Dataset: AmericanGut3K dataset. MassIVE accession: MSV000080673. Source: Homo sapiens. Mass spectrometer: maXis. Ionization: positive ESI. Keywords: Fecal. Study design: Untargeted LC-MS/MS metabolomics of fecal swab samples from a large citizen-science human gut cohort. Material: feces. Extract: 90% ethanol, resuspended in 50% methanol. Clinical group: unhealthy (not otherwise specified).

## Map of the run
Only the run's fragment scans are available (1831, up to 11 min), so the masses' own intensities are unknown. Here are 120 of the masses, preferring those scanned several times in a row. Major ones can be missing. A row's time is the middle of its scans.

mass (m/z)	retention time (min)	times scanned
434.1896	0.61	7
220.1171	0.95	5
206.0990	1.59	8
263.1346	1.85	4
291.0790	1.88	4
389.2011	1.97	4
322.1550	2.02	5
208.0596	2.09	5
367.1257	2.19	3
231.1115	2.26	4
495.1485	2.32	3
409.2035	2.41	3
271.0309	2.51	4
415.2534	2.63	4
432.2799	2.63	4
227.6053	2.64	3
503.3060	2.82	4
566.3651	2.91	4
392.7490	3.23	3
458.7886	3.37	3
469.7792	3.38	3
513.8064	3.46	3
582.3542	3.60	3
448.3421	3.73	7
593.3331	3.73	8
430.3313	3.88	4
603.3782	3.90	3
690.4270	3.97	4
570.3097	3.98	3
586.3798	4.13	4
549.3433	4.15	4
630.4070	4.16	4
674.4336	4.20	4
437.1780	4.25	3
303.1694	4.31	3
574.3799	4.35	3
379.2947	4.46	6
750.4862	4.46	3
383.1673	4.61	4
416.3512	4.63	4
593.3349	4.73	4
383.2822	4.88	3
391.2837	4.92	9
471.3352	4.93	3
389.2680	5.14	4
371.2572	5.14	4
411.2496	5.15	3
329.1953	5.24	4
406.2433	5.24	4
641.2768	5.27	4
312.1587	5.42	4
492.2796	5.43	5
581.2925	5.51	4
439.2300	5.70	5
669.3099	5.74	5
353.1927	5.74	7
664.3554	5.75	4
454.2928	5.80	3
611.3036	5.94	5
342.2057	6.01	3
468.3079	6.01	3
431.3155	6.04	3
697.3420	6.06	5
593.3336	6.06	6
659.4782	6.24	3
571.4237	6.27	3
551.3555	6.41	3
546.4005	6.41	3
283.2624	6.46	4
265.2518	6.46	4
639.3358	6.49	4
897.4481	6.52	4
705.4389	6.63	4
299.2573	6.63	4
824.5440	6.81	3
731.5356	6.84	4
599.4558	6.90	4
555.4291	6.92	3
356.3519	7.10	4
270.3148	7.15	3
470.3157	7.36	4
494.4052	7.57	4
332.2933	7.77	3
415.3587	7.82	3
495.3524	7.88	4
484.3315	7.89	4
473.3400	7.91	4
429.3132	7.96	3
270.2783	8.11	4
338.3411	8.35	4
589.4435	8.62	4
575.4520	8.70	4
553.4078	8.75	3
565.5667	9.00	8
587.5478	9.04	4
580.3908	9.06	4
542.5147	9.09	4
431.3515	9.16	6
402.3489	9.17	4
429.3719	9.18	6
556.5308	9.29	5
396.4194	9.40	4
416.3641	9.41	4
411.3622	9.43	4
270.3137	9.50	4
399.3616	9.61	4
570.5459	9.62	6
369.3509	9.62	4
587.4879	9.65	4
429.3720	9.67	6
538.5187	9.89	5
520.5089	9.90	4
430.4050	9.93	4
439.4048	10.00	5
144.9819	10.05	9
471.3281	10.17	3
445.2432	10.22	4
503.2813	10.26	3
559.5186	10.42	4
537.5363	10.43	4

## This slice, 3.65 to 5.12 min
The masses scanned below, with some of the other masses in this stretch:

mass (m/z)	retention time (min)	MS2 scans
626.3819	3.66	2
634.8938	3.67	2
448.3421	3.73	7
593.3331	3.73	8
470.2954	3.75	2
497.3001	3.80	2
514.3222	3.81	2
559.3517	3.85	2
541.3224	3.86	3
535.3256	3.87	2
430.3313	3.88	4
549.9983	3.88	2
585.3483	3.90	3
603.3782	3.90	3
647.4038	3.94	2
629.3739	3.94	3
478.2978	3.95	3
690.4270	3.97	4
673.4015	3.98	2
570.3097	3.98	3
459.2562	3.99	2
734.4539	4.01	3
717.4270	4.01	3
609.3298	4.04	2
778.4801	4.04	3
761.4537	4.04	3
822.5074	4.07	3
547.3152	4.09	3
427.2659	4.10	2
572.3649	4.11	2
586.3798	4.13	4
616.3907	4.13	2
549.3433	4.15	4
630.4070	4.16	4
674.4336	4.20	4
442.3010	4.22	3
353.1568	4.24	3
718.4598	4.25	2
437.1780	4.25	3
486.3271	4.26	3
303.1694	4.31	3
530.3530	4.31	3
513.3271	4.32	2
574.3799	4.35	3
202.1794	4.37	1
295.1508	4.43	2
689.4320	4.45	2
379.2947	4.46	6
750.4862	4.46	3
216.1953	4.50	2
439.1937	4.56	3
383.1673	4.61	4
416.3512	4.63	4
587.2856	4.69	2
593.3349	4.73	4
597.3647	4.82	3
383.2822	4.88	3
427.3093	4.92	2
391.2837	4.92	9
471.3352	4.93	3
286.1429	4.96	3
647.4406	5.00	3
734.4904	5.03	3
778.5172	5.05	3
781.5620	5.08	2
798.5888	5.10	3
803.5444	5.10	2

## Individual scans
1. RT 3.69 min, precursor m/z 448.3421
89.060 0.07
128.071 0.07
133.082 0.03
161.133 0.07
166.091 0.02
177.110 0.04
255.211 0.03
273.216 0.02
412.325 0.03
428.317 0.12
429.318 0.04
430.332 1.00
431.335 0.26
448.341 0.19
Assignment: The ion is C27H46NO4+. Estimated probability 1.00. Likely class: Steroids and steroid derivatives.
Peak formulas, by exact mass: 448.341: C27H46NO4+ precursor; 430.332: C27H44NO3+; 161.133: C12H17+; 128.071: C6H10NO2+

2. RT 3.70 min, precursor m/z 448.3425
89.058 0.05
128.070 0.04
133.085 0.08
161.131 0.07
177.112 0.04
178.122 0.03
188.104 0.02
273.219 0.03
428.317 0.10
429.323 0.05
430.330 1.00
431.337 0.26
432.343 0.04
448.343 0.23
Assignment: The ion is C27H46NO4+. Estimated probability 1.00. Likely class: Steroids and steroid derivatives.
Peak formulas, by exact mass: 448.343: C27H46NO4+ precursor; 431.337: C27H45NO3+•; 430.330: C27H44NO3+; 161.131: C12H17+; 128.070: C6H10NO2+

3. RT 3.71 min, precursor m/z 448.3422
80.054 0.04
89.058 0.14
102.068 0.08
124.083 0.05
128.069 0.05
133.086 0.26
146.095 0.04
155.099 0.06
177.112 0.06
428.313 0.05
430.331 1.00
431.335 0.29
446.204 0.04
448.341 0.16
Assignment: The ion is C27H46NO4+. Estimated probability 0.91. Likely class: Steroids and steroid derivatives.
Peak formulas, by exact mass: 448.341: C27H46NO4+ precursor; 430.331: C27H44NO3+

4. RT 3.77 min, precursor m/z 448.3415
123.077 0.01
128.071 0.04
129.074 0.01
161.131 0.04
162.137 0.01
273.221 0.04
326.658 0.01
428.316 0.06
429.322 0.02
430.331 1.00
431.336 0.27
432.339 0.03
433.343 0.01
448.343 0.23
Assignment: The ion is C27H46NO4+. Estimated probability 1.00. Likely class: Steroids and steroid derivatives.
Peak formulas, by exact mass: 448.343: C27H46NO4+ precursor; 430.331: C27H44NO3+; 273.221: C19H29O+; 128.071: C6H10NO2+

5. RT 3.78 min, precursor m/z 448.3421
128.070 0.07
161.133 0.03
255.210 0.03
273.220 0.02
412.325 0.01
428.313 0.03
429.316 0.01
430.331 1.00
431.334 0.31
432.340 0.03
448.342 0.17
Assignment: The ion is C27H46NO4+. Estimated probability 1.00. Likely class: Steroids and steroid derivatives.
Peak formulas, by exact mass: 448.342: C27H46NO4+ precursor; 430.331: C27H44NO3+; 128.070: C6H10NO2+

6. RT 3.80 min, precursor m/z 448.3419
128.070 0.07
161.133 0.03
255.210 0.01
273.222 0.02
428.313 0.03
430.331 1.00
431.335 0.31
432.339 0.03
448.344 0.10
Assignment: The ion is C27H46NO4+. Estimated probability 1.00. Likely class: Steroids and steroid derivatives.
Peak formulas, by exact mass: 448.344: C27H46NO4+ precursor; 430.331: C27H44NO3+; 128.070: C6H10NO2+

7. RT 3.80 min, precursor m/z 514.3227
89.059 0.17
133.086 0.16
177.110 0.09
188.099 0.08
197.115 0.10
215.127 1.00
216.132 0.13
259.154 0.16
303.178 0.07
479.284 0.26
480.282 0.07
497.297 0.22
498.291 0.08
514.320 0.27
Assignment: C23H48NO11+; most likely C23H44O11 as [M+NH4]+. No structure assigned. Estimated probability 0.93.
Ranked candidates for C23H44O11 [M+NH4]+: O=C(O)CCCCCCCC(=O)OCCOCCOCCOCCOCCOCCOCCO (in silico): 0.20; none of these: 0.80
Peak formulas, by exact mass: 514.320: C23H48NO11+ precursor; 498.291: C22H44NO11+; 479.284: C23H43O10+; 259.154: C13H23O5+; 215.127: C11H19O4+; 133.086: C6H13O3+; 89.059: C4H9O2+

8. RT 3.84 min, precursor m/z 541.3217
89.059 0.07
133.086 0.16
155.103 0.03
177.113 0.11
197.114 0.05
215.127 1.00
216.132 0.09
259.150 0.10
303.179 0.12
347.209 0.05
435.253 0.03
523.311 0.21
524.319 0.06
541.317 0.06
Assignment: C25H49O12+; most likely C25H48O12 as [M+H]+. No structure assigned. Estimated probability 0.95.
Ranked candidates for C25H48O12 [M+H]+: O=C(O)CCCCCCCC(=O)OCCOCCOCCOCCOCCOCCOCCOCCO (in silico): 0.19; none of these: 0.81
Peak formulas, by exact mass: 541.317: C25H49O12+ precursor; 523.311: C25H47O11+; 303.179: C15H27O6+; 215.127: C11H19O4+; 133.086: C6H13O3+; 89.059: C4H9O2+

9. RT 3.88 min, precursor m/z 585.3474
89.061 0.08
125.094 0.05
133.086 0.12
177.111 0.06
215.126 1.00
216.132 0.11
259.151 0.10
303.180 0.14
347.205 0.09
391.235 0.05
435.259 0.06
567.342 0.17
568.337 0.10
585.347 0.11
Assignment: C27H53O13+; most likely C27H52O13 as [M+H]+. No structure assigned. Estimated probability 0.93.
Ranked candidates for C27H52O13 [M+H]+: O=C(O)CCCCCCCC(=O)OCCOCCOCCOCCOCCOCCOCCOCCOCCO (in silico): 0.17; O=C(CCCCCCCC(=O)OCCOCCOCCOCCOCCO)OCCOCCOCCOCCO (in silico): 0.04; none of these: 0.79
Peak formulas, by exact mass: 585.347: C27H53O13+ precursor; 435.259: C21H39O9+; 347.205: C17H31O7+; 303.180: C15H27O6+; 215.126: C11H19O4+; 177.111: C8H17O4+; 133.086: C6H13O3+

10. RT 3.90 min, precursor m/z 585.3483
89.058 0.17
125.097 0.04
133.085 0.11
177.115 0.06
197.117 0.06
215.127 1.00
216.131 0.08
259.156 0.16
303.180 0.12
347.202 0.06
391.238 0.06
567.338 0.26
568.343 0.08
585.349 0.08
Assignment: C27H53O13+; most likely C27H52O13 as [M+H]+. No structure assigned. Estimated probability 0.93.
Ranked candidates for C27H52O13 [M+H]+: O=C(O)CCCCCCCC(=O)OCCOCCOCCOCCOCCOCCOCCOCCOCCO (in silico): 0.17; O=C(CCCCCCCC(=O)OCCOCCOCCOCCOCCO)OCCOCCOCCOCCO (in silico): 0.04; none of these: 0.79
Peak formulas, by exact mass: 585.349: C27H53O13+ precursor; 567.338: C27H51O12+; 303.180: C15H27O6+; 215.127: C11H19O4+; 197.117: C11H17O3+; 133.085: C6H13O3+

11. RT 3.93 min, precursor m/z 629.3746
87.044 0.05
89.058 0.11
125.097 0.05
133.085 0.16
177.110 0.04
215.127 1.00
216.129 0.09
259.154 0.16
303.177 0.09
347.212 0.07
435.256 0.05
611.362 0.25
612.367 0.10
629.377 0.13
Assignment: C29H57O14+; most likely C29H56O14 as [M+H]+. No structure assigned. Estimated probability 0.97.
Ranked candidates for C29H56O14 [M+H]+: O=C(O)CCCCCCCC(=O)OCCOCCOCCOCCOCCOCCOCCOCCOCCOCCO (in silico): 0.20; none of these: 0.80
Peak formulas, by exact mass: 629.377: C29H57O14+ precursor; 611.362: C29H55O13+; 435.256: C21H39O9+; 259.154: C13H23O5+; 215.127: C11H19O4+; 133.085: C6H13O3+; 87.044: C4H7O2+

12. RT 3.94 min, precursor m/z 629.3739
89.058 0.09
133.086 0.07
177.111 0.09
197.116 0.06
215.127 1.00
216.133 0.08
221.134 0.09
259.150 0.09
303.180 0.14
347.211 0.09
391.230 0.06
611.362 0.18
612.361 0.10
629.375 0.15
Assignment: C29H57O14+; most likely C29H56O14 as [M+H]+. No structure assigned. Estimated probability 0.96.
Ranked candidates for C29H56O14 [M+H]+: O=C(O)CCCCCCCC(=O)OCCOCCOCCOCCOCCOCCOCCOCCOCCOCCO (in silico): 0.20; none of these: 0.80
Peak formulas, by exact mass: 629.375: C29H57O14+ precursor; 611.362: C29H55O13+; 391.230: C19H35O8+; 303.180: C15H27O6+; 215.127: C11H19O4+; 197.116: C11H17O3+; 177.111: C8H17O4+; 133.086: C6H13O3+

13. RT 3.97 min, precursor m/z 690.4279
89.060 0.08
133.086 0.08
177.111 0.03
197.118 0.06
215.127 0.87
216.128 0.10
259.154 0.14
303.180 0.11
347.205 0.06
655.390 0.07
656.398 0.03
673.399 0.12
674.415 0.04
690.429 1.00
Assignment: C31H64NO15+; most likely C31H60O15 as [M+NH4]+. No structure assigned. Estimated probability 0.93.
Ranked candidates for C31H60O15 [M+NH4]+: O=C(O)CCCCCCCC(=O)OCCOCCOCCOCCOCCOCCOCCOCCOCCOCCOCCO (in silico): 0.19; none of these: 0.81
Peak formulas, by exact mass: 690.429: C31H64NO15+ precursor; 673.399: C31H61O15+; 655.390: C31H59O14+; 347.205: C17H31O7+; 303.180: C15H27O6+; 259.154: C13H23O5+; 215.127: C11H19O4+; 89.060: C4H9O2+

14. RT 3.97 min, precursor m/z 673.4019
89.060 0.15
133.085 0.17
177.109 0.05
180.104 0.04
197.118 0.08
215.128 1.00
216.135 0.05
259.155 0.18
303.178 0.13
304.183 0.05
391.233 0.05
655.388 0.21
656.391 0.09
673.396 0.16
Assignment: Comes out with scan 13, and together they fit one molecule, C31H60O15, as [M+NH4]+ there and [M+H]+ here. So this ion is probably C31H61O15+.
Ranked candidates for C31H60O15 [M+H]+: O=C(O)CCCCCCCC(=O)OCCOCCOCCOCCOCCOCCOCCOCCOCCOCCOCCO (in silico): 0.22; none of these: 0.78
Peak formulas, by exact mass: 673.396: C31H61O15+ precursor; 655.388: C31H59O14+; 391.233: C19H35O8+; 303.178: C15H27O6+; 259.155: C13H23O5+; 215.128: C11H19O4+; 197.118: C11H17O3+; 133.085: C6H13O3+; 89.060: C4H9O2+

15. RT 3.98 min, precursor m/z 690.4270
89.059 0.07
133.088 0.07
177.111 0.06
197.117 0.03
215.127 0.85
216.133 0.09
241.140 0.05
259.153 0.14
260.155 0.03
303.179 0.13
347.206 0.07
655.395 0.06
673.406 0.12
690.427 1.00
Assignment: C31H64NO15+; most likely C31H60O15 as [M+NH4]+. No structure assigned. Estimated probability 0.94.
Ranked candidates for C31H60O15 [M+NH4]+: O=C(O)CCCCCCCC(=O)OCCOCCOCCOCCOCCOCCOCCOCCOCCOCCOCCO (in silico): 0.19; none of these: 0.81
Peak formulas, by exact mass: 690.427: C31H64NO15+ precursor; 347.206: C17H31O7+; 303.179: C15H27O6+; 259.153: C13H23O5+; 215.127: C11H19O4+; 177.111: C8H17O4+; 89.059: C4H9O2+

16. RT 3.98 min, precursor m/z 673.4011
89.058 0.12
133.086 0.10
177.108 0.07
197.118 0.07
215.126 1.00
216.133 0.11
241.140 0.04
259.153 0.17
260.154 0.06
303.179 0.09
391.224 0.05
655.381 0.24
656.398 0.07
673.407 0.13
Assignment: Appears at about the same time as scan 13, and together they fit one molecule, C31H60O15, as [M+NH4]+ there and [M+H]+ here. So this ion is probably C31H61O15+.
Ranked candidates for C31H60O15 [M+H]+: O=C(O)CCCCCCCC(=O)OCCOCCOCCOCCOCCOCCOCCOCCOCCOCCOCCO (in silico): 0.22; none of these: 0.78
Peak formulas, by exact mass: 303.179: C15H27O6+; 259.153: C13H23O5+; 215.126: C11H19O4+; 133.086: C6H13O3+; 89.058: C4H9O2+

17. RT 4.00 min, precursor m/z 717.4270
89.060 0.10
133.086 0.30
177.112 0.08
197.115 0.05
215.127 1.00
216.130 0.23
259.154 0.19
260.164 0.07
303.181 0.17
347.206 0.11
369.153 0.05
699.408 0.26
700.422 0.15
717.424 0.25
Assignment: C33H65O16+; most likely C33H64O16 as [M+H]+. No structure assigned. Estimated probability 0.95.
Ranked candidates for C33H64O16 [M+H]+: O=C(O)CCCCCCCC(=O)OCCOCCOCCOCCOCCOCCOCCOCCOCCOCCOCCOCCO (in silico): 0.21; none of these: 0.79
Peak formulas, by exact mass: 717.424: C33H65O16+ precursor; 369.153: C18H25O8+; 347.206: C17H31O7+; 303.181: C15H27O6+; 259.154: C13H23O5+; 215.127: C11H19O4+; 197.115: C11H17O3+; 177.112: C8H17O4+; 133.086: C6H13O3+; 89.060: C4H9O2+

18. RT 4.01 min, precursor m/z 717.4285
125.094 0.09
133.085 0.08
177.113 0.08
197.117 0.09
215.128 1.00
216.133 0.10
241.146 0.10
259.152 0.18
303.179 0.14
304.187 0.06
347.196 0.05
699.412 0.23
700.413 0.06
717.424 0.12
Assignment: C33H65O16+; most likely C33H64O16 as [M+H]+. No structure assigned. Estimated probability 0.95.
Ranked candidates for C33H64O16 [M+H]+: O=C(O)CCCCCCCC(=O)OCCOCCOCCOCCOCCOCCOCCOCCOCCOCCOCCOCCO (in silico): 0.21; none of these: 0.79
Peak formulas, by exact mass: 717.424: C33H65O16+ precursor; 699.412: C33H63O15+; 303.179: C15H27O6+; 259.152: C13H23O5+; 215.128: C11H19O4+; 197.117: C11H17O3+; 133.085: C6H13O3+

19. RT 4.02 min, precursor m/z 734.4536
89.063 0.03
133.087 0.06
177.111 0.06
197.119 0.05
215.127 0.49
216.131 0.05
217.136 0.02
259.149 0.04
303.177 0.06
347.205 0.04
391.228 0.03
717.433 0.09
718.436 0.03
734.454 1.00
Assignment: Appears at about the same time as scan 17, and the two masses fit one molecule, C33H64O16, as [M+H]+ there and [M+NH4]+ here. The ion is then C33H68NO16+.
Ranked candidates for C33H64O16 [M+NH4]+: O=C(O)CCCCCCCC(=O)OCCOCCOCCOCCOCCOCCOCCOCCOCCOCCOCCOCCO (in silico): 0.19; none of these: 0.81
Peak formulas, by exact mass: 734.454: C33H68NO16+ precursor; 347.205: C17H31O7+; 303.177: C15H27O6+; 215.127: C11H19O4+; 197.119: C14H15N+•; 177.111: C8H17O4+

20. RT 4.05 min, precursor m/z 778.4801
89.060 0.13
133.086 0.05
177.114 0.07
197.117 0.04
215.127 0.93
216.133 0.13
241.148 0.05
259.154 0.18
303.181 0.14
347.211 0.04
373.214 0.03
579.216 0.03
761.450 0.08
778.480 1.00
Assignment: C35H72NO17+; most likely C35H68O17 as [M+NH4]+. No structure assigned. Estimated probability 0.93.
Ranked candidates for C35H68O17 [M+NH4]+: O=C(O)CCCCCCCC(=O)OCCOCCOCCOCCOCCOCCOCCOCCOCCOCCOCCOCCOCCO (in silico): 0.20; none of these: 0.80
Peak formulas, by exact mass: 778.480: C35H72NO17+ precursor; 761.450: C35H69O17+; 303.181: C15H27O6+; 259.154: C13H23O5+; 215.127: C11H19O4+; 197.117: C11H17O3+; 133.086: C6H13O3+; 89.060: C4H9O2+

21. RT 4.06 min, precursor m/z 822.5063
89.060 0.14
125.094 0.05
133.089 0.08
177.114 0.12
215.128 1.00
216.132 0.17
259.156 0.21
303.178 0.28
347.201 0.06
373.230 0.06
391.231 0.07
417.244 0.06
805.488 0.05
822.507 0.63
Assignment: The ion is C37H76NO18+. Estimated probability 0.92.
Peak formulas, by exact mass: 822.507: C37H76NO18+ precursor; 417.244: C21H37O8+; 391.231: C19H35O8+; 347.201: C24H27O2+; 303.178: C15H27O6+; 259.156: C16H21NO2+•; 215.128: C11H19O4+; 177.114: C11H15NO+•; 89.060: C4H9O2+

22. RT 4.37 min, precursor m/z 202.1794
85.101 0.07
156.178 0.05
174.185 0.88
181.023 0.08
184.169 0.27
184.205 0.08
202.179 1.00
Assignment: C11H24NO2+; most likely C11H23NO2 as [M+H]+. No structure assigned. Estimated probability 0.96.
Ranked candidates for C11H23NO2 [M+H]+: CCCCCCCCN(C=O)CCO (in silico): 0.18; none of these: 0.82
Peak formulas, by exact mass: 202.179: C11H24NO2+ precursor; 184.169: C11H22NO+; 174.185: C10H24NO+; 85.101: C6H13+

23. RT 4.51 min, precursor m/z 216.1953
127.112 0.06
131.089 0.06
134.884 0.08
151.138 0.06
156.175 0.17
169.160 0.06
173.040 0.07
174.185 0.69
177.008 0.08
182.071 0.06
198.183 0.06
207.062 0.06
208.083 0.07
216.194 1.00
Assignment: The ion is C12H26NO2+. Estimated probability 0.93.
Ranked candidates for C12H25NO2 [M+H]+: 4-(hexylamino)butyl acetate, CCCCCCNCCCCOC(C)=O: 0.08; 8-(dimethylamino)octyl acetate, CC(=O)OCCCCCCCCN(C)C: 0.06; CC(=O)NCCCCCCCCCCO (in silico): 0.03; none of these: 0.83
Peak formulas, by exact mass: 216.194: C12H26NO2+ precursor; 198.183: C12H24NO+; 174.185: C10H24NO+; 156.175: C10H22N+

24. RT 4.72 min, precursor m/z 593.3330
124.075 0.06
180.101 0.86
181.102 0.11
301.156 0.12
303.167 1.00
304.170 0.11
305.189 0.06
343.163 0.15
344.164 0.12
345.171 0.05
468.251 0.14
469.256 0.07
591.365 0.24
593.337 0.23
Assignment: C33H45N4O6+; most likely C33H44N4O6 as [M+H]+. No structure assigned. Estimated probability 0.94. Likely class: Tetrapyrroles and derivatives.
Ranked candidates for C33H44N4O6 [M+H]+: Urobilinogen, CCC1=C(C)C(Cc2[nH]c(Cc3[nH]c(CC4NC(=O)C(C)=C4CC)c(C)c3CCC(=O)O)c(CCC(=O)O)c2C)NC1=O: 0.47; CCC1=C(C)C(Cc2[nH]c(Cc3[nH]c(CC4NC(=O)C(CC)=C4C)c(C)c3CCC(=O)O)c(CCC(=O)O)c2C)NC1=O: 0.14; none of these: 0.39
Peak formulas, by exact mass: 593.337: C33H45N4O6+ precursor; 469.256: C28H37O6+; 468.251: C31H34NO3+; 344.164: C23H22NO2+; 343.163: C19H23N2O4+; 305.189: C22H25O+; 180.101: C10H14NO2+; 124.075: C7H10NO+

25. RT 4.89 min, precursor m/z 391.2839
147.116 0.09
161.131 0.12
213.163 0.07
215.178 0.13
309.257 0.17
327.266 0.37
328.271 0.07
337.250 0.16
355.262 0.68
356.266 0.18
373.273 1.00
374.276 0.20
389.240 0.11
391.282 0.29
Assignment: Tentative: 12-Ketolithocholic acid (C24H38O4, [M+H]+), CC(CCC(=O)O)C1CCC2C3CCC4CC(O)CCC4(C)C3CC(=O)C12C, or a close isomer. Compound class: Lipids and lipid-like molecules / Steroids and steroid derivatives.
Peak formulas, by exact mass: 391.282: C24H39O4+ precursor; 373.273: C24H37O3+; 355.262: C24H35O2+; 337.250: C24H33O+; 327.266: C23H35O+; 309.257: C23H33+; 215.178: C16H23+; 213.163: C16H21+; 161.131: C12H17+; 147.116: C11H15+

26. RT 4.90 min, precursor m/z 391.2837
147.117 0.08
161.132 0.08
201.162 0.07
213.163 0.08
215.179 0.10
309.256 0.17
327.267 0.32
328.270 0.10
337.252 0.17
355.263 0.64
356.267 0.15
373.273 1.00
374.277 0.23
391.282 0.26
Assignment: Formula C24H38O4, ion [M+H]+. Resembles 12-Ketolithocholic acid (CC(CCC(=O)O)C1CCC2C3CCC4CC(O)CCC4(C)C3CC(=O)C12C) but not peak for peak; possibly an isomer. Class: Steroids and steroid derivatives.
Peak formulas, by exact mass: 391.282: C24H39O4+ precursor; 373.273: C24H37O3+; 355.263: C24H35O2+; 337.252: C24H33O+; 327.267: C23H35O+; 309.256: C23H33+; 215.179: C16H23+; 213.163: C16H21+; 201.162: C15H21+; 161.132: C12H17+; 147.117: C11H15+

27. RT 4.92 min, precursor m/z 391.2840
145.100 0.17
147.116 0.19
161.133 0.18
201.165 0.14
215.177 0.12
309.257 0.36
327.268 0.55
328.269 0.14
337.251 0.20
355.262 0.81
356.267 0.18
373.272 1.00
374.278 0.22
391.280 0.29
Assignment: C24H38O4, [M+H]+: 12-Ketolithocholic acid or an isomer (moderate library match). CC(CCC(=O)O)C1CCC2C3CCC4CC(O)CCC4(C)C3CC(=O)C12C.
Peak formulas, by exact mass: 391.280: C24H39O4+ precursor; 373.272: C24H37O3+; 355.262: C24H35O2+; 337.251: C24H33O+; 327.268: C23H35O+; 309.257: C23H33+; 161.133: C12H17+; 147.116: C11H15+; 145.100: C11H13+

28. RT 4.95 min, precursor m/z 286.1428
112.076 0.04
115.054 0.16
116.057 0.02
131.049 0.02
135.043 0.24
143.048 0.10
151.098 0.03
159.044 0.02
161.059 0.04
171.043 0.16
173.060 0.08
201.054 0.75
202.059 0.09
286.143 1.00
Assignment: Piperine, C17H19NO3, [M+H]+, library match (level 2). SMILES c1cc2c(cc1C=CC=CC(=O)N1CCCCC1)OCO2. Belongs to Alkaloids and derivatives.
Peak formulas, by exact mass: 286.143: C17H20NO3+ precursor; 201.054: C12H9O3+; 171.043: C11H7O2+; 159.044: C10H7O2+; 143.048: C10H7O+; 135.043: C8H7O2+; 115.054: C9H7+; 112.076: C6H10NO+

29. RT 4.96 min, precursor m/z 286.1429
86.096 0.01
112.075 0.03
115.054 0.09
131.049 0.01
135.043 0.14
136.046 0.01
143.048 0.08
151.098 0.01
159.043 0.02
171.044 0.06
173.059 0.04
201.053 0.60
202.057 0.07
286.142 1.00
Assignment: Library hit: Piperine; C17H19NO3; [M+H]+; O=C(C=CC=Cc1ccc2c(c1)OCO2)N1CCCCC1.
Peak formulas, by exact mass: 286.142: C17H20NO3+ precursor; 201.053: C12H9O3+; 173.059: C11H9O2+; 171.044: C11H7O2+; 159.043: C10H7O2+; 143.048: C10H7O+; 135.043: C8H7O2+; 115.054: C9H7+; 112.075: C6H10NO+; 86.096: C5H12N+

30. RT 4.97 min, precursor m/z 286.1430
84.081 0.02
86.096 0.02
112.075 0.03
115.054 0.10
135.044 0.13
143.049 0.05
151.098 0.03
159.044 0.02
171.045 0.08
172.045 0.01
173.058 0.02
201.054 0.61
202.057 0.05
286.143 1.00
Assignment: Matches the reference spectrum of Piperine. Formula C17H19NO3, ion [M+H]+, structure O=C(C=CC=Cc1ccc2c(c1)OCO2)N1CCCCC1.
Peak formulas, by exact mass: 286.143: C17H20NO3+ precursor; 201.054: C12H9O3+; 159.044: C10H7O2+; 143.049: C10H7O+; 135.044: C8H7O2+; 115.054: C9H7+; 112.075: C6H10NO+; 86.096: C5H12N+; 84.081: C5H10N+ tetrahydropyridinium (piperidine type)

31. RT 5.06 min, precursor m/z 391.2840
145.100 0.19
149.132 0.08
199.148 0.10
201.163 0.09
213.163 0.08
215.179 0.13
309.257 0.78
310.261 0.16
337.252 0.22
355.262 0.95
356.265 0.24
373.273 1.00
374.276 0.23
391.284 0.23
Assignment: [M+H]+, C24H38O4, CC(CCC(=O)O)C1CCC2C3CCC4CC(O)CCC4(C)C3CC(=O)C12C, 12-Ketolithocholic acid [level 2]. (Steroids and steroid derivatives).
Peak formulas, by exact mass: 391.284: C24H39O4+ precursor; 373.273: C24H37O3+; 355.262: C24H35O2+; 337.252: C24H33O+; 309.257: C23H33+; 215.179: C16H23+; 213.163: C16H21+; 201.163: C15H21+; 199.148: C15H19+; 149.132: C11H17+; 145.100: C11H13+

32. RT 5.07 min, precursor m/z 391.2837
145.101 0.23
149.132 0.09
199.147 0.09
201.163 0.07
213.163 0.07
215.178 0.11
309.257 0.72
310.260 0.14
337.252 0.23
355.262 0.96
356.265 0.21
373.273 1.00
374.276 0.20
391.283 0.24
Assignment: [M+H]+ of 12-Ketolithocholic acid (C24H38O4); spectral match. CC(CCC(=O)O)C1CCC2C3CCC4CC(O)CCC4(C)C3CC(=O)C12C.
Peak formulas, by exact mass: 391.283: C24H39O4+ precursor; 373.273: C24H37O3+; 355.262: C24H35O2+; 337.252: C24H33O+; 309.257: C23H33+; 215.178: C16H23+; 213.163: C16H21+; 201.163: C15H21+; 199.147: C15H19+; 149.132: C11H17+; 145.101: C11H13+

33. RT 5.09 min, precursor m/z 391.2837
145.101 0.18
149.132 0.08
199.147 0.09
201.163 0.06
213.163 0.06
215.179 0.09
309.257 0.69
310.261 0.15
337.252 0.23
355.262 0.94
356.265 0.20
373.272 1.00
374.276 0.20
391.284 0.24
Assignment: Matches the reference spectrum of 12-Ketolithocholic acid. Formula C24H38O4, ion [M+H]+, structure CC(CCC(=O)O)C1CCC2C3CCC4CC(O)CCC4(C)C3CC(=O)C12C.
Peak formulas, by exact mass: 391.284: C24H39O4+ precursor; 373.272: C24H37O3+; 355.262: C24H35O2+; 337.252: C24H33O+; 309.257: C23H33+; 215.179: C16H23+; 213.163: C16H21+; 201.163: C15H21+; 199.147: C15H19+; 149.132: C11H17+; 145.101: C11H13+

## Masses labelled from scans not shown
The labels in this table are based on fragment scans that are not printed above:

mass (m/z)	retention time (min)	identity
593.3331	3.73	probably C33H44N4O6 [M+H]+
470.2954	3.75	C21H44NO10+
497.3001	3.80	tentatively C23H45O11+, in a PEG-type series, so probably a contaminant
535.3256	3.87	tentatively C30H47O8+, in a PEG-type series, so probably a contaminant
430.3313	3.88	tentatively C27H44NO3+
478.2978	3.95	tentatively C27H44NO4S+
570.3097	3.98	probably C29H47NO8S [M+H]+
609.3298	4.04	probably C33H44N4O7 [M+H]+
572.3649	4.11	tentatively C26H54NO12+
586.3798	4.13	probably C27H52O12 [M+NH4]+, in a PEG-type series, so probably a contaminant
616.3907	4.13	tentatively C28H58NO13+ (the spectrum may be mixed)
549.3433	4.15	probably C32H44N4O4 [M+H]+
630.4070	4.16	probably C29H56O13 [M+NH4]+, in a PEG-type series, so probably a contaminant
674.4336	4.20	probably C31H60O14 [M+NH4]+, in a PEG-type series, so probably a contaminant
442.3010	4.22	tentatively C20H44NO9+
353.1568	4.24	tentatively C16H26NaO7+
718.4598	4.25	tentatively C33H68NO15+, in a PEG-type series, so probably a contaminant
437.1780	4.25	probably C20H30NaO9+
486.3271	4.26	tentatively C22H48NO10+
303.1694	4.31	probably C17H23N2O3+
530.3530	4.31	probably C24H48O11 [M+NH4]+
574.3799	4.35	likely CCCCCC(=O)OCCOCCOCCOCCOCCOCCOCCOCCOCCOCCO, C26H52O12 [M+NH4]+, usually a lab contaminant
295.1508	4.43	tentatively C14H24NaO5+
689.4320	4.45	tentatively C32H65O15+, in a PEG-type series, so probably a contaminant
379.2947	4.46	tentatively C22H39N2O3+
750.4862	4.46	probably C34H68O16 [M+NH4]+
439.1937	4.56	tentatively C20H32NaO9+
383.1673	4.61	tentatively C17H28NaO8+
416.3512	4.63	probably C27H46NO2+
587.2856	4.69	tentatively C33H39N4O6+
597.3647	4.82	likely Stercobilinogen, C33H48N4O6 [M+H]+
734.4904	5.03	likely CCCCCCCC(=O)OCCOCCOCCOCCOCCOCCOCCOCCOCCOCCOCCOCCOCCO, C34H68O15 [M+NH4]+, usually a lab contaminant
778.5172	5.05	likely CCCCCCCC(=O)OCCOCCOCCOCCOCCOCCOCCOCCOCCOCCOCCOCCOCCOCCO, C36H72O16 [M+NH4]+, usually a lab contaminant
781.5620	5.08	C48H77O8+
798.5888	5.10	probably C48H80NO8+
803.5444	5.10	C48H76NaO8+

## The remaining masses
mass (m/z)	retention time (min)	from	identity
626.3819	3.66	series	likely a PEG-type polymer or detergent, in a series 44.026 Da apart in neutral mass
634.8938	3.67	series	likely a PEG-type polymer or detergent, in a series 44.026 Da apart in neutral mass
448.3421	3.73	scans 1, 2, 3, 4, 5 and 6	C27H46NO4+
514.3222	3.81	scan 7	probably C23H44O11 [M+NH4]+
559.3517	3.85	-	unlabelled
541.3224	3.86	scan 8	probably C25H48O12 [M+H]+, in a PEG-type series, so probably a contaminant
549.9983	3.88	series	likely a PEG-type polymer or detergent, in a series 44.026 Da apart in neutral mass
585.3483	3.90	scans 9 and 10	probably C27H52O13 [M+H]+, in a PEG-type series, so probably a contaminant
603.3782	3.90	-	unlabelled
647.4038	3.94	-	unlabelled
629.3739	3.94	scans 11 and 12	probably C29H56O14 [M+H]+, in a PEG-type series, so probably a contaminant
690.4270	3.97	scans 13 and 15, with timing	probably [M+NH4]+ of the molecule that gives 673.4015 (C31H60O15), in a PEG-type series, so probably a contaminant
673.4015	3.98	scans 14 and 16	probably C31H60O15 [M+H]+, in a PEG-type series, so probably a contaminant
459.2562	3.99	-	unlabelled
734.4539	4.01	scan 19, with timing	probably [M+NH4]+ of the molecule that gives 717.4270 (C33H64O16), in a PEG-type series, so probably a contaminant
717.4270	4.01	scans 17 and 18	probably C33H64O16 [M+H]+, in a PEG-type series, so probably a contaminant
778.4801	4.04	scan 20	probably C35H68O17 [M+NH4]+, in a PEG-type series, so probably a contaminant
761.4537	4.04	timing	probably [M+H]+ of the molecule that gives 778.4801 (C35H68O17), in a PEG-type series, so probably a contaminant
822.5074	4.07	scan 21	C37H76NO18+, in a PEG-type series, so probably a contaminant
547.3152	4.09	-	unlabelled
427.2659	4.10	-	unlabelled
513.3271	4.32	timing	probably [M+H]+ of the molecule that gives 530.3530 (C24H48O11)
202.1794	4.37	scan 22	probably C11H23NO2 [M+H]+
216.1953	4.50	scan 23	C12H26NO2+
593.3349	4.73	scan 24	probably C33H44N4O6 [M+H]+
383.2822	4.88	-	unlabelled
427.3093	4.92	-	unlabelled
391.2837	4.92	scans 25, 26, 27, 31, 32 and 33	putatively 12-Ketolithocholic acid, C24H38O4 [M+H]+
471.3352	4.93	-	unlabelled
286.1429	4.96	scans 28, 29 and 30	putatively Piperine, C17H19NO3 [M+H]+
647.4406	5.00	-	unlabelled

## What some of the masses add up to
- At 3.98 min, 2 masses probably come from one molecule, C31H60O15, in a PEG-type series, so probably a contaminant: 673.4015 [M+H]+ and 690.4270 [M+NH4]+.
- At 4.01 min, 2 masses probably come from one molecule, C33H64O16, in a PEG-type series, so probably a contaminant: 717.4270 [M+H]+ and 734.4539 [M+NH4]+.
- At 4.04 min, 2 masses probably come from one molecule, C35H68O17, in a PEG-type series, so probably a contaminant: 778.4801 [M+NH4]+ and 761.4537 [M+H]+.
- At 4.31 min, 2 masses probably come from one molecule, C24H48O11: 530.3530 [M+NH4]+ and 513.3271 [M+H]+.